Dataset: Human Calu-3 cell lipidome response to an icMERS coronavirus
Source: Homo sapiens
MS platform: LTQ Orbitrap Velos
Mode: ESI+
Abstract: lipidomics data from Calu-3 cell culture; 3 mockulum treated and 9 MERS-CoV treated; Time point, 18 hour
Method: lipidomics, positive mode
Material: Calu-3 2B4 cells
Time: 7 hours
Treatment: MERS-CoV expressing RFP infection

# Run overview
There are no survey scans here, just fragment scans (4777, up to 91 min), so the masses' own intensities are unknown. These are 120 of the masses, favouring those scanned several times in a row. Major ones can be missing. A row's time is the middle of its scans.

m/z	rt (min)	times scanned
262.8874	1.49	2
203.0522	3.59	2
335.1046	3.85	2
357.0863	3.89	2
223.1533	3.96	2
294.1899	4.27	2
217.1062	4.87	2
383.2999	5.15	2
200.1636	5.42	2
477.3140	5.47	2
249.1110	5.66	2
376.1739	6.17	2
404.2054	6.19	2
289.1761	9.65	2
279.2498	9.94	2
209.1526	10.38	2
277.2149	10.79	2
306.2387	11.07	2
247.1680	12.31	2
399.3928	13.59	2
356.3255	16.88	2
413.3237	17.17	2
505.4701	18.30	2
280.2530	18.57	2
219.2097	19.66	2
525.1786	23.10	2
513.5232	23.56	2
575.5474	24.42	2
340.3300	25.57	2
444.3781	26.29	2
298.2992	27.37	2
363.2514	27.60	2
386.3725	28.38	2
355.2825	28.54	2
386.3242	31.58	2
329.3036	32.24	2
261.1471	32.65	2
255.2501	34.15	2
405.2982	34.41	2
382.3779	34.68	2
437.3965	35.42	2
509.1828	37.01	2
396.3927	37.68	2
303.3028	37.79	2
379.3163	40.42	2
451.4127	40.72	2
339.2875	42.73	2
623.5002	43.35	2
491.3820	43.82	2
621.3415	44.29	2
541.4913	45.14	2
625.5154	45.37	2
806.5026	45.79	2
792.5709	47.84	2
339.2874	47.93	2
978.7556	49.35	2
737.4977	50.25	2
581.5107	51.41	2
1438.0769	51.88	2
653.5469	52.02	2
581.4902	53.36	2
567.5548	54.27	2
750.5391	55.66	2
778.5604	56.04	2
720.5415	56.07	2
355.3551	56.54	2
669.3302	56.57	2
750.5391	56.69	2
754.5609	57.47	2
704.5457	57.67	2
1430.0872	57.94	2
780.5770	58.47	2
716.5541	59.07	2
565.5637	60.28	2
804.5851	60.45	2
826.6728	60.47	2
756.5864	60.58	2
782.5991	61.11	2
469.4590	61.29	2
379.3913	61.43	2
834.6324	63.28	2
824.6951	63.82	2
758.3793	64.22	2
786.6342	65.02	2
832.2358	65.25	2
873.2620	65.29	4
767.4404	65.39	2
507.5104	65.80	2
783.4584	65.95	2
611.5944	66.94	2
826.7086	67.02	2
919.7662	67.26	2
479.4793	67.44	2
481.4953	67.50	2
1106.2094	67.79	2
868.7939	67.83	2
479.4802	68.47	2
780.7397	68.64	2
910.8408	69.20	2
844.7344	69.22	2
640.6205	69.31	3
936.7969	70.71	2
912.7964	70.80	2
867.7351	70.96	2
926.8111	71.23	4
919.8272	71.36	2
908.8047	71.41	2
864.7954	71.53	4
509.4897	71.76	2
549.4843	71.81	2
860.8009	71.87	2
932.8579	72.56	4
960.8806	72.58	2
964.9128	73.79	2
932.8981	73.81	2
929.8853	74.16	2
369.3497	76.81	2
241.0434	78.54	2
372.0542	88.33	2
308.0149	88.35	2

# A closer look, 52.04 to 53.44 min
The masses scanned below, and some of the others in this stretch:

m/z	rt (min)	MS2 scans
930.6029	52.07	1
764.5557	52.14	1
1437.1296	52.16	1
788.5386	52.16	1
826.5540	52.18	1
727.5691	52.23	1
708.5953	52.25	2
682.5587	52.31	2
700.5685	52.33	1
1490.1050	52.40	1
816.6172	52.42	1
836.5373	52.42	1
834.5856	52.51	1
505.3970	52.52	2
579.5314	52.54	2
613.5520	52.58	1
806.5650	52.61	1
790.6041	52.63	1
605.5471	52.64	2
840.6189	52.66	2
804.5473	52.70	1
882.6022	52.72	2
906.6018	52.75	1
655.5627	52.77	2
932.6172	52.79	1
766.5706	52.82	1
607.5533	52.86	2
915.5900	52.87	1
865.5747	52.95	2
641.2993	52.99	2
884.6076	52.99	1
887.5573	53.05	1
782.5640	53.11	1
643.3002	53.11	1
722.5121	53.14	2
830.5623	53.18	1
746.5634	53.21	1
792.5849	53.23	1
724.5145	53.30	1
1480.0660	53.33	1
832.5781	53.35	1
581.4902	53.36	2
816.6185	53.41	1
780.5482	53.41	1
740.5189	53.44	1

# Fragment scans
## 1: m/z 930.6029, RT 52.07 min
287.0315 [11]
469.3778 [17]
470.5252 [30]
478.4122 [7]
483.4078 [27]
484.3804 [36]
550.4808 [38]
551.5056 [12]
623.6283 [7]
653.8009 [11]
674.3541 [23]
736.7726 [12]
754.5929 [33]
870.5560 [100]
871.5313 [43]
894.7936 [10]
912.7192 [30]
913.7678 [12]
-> Tentative composition C49H89NO13P+. A better scan would help confirm this.

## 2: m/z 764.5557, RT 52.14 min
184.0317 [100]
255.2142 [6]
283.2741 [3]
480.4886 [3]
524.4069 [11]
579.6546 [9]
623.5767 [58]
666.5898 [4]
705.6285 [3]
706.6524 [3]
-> Tentatively the lipid PC O-36:6 (C44H78NO7P, [M+H]+). A better scan would help confirm this.
Fragment ions:
623.5767 C43H75O2+
524.4069 C27H59NO6P+

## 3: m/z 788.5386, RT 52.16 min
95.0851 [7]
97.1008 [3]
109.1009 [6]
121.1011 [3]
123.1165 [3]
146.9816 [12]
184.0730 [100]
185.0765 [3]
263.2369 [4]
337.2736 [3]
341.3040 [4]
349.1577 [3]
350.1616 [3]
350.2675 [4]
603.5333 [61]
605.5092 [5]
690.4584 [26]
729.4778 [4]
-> Ion C42H79NO10P+, likely [M+H]+ of C42H78NO10P; structure open. Likely class: Glycerophospholipids.
Fragment ions:
690.4584 C40H67O7P+•
603.5333 C39H71O4+
341.3040 C21H41O3+
184.0730 C5H15NO4P+
109.1009 C8H13+
95.0851 C7H11+

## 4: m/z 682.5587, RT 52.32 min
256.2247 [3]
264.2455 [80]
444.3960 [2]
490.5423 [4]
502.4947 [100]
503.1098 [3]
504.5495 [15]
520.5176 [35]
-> Tentative composition C40H76NO7+.

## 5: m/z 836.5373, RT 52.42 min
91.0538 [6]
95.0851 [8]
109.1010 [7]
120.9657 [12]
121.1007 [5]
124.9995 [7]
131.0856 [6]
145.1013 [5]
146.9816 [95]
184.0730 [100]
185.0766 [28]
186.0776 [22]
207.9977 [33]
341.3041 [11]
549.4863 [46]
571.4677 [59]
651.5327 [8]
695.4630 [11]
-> Probably PS 40:6, C46H78NO10P, as [M+H]+.

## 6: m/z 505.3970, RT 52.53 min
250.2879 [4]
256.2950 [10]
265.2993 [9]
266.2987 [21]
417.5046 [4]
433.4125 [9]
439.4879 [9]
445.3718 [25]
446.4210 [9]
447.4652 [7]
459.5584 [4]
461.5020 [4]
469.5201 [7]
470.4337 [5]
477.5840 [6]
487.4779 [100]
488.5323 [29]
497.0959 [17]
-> Tentative composition C30H53N2O4+. A better scan would help confirm this.

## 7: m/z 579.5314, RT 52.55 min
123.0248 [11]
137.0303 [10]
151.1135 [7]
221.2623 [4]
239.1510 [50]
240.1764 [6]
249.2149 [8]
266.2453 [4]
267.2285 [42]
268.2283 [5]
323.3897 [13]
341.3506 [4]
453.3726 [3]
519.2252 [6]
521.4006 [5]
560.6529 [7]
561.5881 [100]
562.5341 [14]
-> The ion is C37H71O4+. A better scan would help confirm this.

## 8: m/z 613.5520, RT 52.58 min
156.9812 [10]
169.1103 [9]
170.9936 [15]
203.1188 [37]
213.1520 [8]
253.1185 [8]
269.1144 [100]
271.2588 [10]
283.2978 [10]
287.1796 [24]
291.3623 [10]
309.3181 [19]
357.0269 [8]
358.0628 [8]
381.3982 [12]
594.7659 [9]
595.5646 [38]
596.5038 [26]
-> Tentative composition C41H73O3+. A better scan would help confirm this. Much of the strong signal is not assigned to this ion.

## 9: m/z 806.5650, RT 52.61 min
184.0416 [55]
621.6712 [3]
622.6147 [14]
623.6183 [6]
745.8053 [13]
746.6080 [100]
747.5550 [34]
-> Tentative composition C46H81NO8P+. Much of the strong signal is not assigned to this ion.

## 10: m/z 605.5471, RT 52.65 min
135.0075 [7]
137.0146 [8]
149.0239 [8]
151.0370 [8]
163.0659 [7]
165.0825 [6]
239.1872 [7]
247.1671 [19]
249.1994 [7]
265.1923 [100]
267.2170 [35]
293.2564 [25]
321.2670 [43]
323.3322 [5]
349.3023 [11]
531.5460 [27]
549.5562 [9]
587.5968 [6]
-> The ion is C39H73O4+. A better scan would help confirm this.

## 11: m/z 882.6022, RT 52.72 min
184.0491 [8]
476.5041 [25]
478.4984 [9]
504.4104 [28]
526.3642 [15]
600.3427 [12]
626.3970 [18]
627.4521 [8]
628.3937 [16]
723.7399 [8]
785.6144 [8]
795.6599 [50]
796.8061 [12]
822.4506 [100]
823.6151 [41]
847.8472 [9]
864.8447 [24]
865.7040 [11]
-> Tentative composition C45H89NO13P+. Another ion of the same compound would help confirm this. Much of the strong signal is not assigned to this ion.

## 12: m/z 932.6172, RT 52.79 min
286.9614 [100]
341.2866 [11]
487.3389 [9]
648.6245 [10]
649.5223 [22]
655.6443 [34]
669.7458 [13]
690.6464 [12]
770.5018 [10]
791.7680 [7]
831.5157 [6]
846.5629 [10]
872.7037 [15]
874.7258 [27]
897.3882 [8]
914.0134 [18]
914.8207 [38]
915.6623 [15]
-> Tentative composition C49H91NO13P+. A better scan would help confirm this.
Fragment ions:
846.5629 C48H81NO9P+
649.5223 C36H73O9+
487.3389 C23H52O8P+

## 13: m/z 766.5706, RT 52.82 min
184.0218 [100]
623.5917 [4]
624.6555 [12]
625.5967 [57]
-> Tentative composition C44H81NO7P+. Much of the strong signal is not assigned to this ion.

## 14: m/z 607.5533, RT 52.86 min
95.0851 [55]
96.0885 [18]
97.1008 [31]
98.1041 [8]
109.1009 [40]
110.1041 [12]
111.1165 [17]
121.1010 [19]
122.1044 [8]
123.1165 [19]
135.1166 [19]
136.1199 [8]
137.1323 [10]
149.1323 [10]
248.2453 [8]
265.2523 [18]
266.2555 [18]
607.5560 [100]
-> Small ions: 149.1323 C11H17+, 137.1323 C10H17+, 135.1166 C10H15+, 123.1165 C9H15+, 121.1010 C9H13+, 111.1165 C8H15+, 109.1009 C8H13+, 97.1008 C7H13+, 95.0851 C7H11+. Tentative formulas, best first: C41H71N2O+, score 0.34. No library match.

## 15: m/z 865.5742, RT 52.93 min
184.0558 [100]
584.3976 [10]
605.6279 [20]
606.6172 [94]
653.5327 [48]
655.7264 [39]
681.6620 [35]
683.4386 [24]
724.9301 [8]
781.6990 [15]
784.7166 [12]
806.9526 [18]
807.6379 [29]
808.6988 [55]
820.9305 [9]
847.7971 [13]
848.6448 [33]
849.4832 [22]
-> Tentative composition C45H86O13P+. Another ion of the same compound would help confirm this. Much of the strong signal is not assigned to this ion.

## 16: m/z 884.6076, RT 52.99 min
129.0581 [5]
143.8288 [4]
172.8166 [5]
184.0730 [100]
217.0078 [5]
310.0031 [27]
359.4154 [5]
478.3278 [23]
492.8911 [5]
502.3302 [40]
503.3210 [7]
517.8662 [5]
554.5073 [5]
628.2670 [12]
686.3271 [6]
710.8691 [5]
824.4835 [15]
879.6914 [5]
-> phosphatidylcholine; PC 44:9; C52H86NO8P; [M+H]+.
Fragment ions:
478.3278 C24H49NO6P+
184.0730 C5H15NO4P+

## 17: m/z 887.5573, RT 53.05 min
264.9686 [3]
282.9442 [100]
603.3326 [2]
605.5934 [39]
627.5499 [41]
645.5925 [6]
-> Tentative composition C45H85NaO13P+. A better scan would help confirm this.

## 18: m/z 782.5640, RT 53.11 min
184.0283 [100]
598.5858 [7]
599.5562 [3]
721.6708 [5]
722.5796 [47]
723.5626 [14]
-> Tentative composition C44H81NO8P+. Likely class: Glycerophospholipids.
Fragment ions:
184.0283 C8H9O3P+•

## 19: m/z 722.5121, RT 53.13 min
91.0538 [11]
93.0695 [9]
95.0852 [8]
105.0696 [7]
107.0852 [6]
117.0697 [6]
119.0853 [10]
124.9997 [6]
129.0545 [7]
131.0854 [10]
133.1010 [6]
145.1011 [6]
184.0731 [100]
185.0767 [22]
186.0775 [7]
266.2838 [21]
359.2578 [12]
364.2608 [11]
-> The ion is C41H73NO7P+. Likely class: Glycerophospholipids.
Fragment ions:
364.2608 C18H39NO4P+
359.2578 C23H35O3+
266.2838 C18H36N+
184.0731 C5H15NO4P+
145.1011 C11H13+
133.1010 C10H13+
131.0854 C10H11+
129.0545 C6H9O3+
124.9997 C2H6O4P+
119.0853 C9H11+
117.0697 C9H9+
107.0852 C8H11+
105.0696 C8H9+
95.0852 C7H11+
93.0695 C7H9+
91.0538 C7H7+

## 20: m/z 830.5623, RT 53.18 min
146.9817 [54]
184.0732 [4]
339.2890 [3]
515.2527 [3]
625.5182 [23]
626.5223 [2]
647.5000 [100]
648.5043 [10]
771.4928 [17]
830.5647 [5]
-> Ion C46H82NNaO8P+, likely [M+Na]+ of C46H82NO8P; structure open. Likely class: Glycerophospholipids.
Fragment ions:
830.5647 C46H82NNaO8P+ precursor
771.4928 C43H73NaO8P+ (C3H9N lost)
146.9817 C2H5NaO4P+

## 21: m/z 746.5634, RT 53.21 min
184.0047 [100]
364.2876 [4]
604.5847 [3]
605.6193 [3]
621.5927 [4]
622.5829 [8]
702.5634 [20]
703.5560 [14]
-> Tentative composition C41H81NO8P+. A better scan would help confirm this.

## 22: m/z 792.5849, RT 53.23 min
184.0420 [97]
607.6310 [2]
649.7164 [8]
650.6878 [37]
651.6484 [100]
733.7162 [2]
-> Tentative composition C46H83NO7P+. A better scan would help confirm this. Much of the strong signal is not assigned to this ion.

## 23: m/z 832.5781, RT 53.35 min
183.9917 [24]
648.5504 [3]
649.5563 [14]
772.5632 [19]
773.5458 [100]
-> Tentative composition C46H84NNaO8P+.
Fragment ions:
649.5563 C44H73O3+

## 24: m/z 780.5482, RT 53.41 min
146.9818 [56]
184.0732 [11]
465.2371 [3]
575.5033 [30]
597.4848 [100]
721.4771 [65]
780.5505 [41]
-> Ion C42H80NNaO8P+, likely [M+Na]+ of C42H80NO8P; structure open. Likely class: Glycerophospholipids.
Fragment ions:
780.5505 C42H80NNaO8P+ precursor
721.4771 C39H71NaO8P+ (C3H9N lost)
575.5033 C37H67O4+
146.9818 C2H5NaO4P+

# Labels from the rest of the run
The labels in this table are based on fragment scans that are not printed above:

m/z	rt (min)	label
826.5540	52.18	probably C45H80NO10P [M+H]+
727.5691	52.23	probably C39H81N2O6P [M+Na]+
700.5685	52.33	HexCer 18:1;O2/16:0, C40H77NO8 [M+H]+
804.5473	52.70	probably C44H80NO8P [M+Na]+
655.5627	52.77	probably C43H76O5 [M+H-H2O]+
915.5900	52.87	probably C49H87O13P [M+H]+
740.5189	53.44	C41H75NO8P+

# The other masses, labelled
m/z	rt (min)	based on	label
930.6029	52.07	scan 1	tentatively C49H89NO13P+
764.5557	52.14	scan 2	tentatively PC O-36:6, C44H78NO7P [M+H]+
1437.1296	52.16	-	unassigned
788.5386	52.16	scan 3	probably C42H78NO10P [M+H]+
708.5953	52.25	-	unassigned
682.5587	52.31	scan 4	tentatively C40H76NO7+
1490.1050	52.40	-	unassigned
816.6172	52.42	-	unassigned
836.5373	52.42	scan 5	likely PS 40:6, C46H78NO10P [M+H]+
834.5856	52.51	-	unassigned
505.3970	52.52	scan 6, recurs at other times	tentatively C30H53N2O4+ (perhaps background, or a peak's tail)
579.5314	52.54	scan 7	probably C37H71O4+
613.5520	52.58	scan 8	tentatively C41H73O3+ (the spectrum may be mixed)
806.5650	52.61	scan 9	tentatively C46H81NO8P+ (the spectrum may be mixed)
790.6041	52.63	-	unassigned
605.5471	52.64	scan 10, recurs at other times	probably C39H73O4+ (perhaps background, or a peak's tail)
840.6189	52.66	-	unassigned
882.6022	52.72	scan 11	tentatively C45H89NO13P+ (the spectrum may be mixed)
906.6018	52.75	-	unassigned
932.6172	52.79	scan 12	tentatively C49H91NO13P+
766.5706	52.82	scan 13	tentatively C44H81NO7P+ (the spectrum may be mixed)
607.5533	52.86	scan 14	unassigned
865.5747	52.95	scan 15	tentatively C45H86O13P+ (the spectrum may be mixed)
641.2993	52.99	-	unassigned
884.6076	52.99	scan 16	PC 44:9, C52H86NO8P [M+H]+
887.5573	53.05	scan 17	tentatively C45H85NaO13P+
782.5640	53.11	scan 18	tentatively C44H81NO8P+
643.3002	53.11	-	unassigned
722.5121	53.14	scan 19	C41H73NO7P+
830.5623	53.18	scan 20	probably C46H82NO8P [M+Na]+
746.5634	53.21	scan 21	tentatively C41H81NO8P+
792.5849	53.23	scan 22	tentatively C46H83NO7P+ (the spectrum may be mixed)
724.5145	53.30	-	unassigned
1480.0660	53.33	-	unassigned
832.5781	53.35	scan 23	tentatively C46H84NNaO8P+
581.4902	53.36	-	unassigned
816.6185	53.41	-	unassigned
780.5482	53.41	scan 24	probably C42H80NO8P [M+Na]+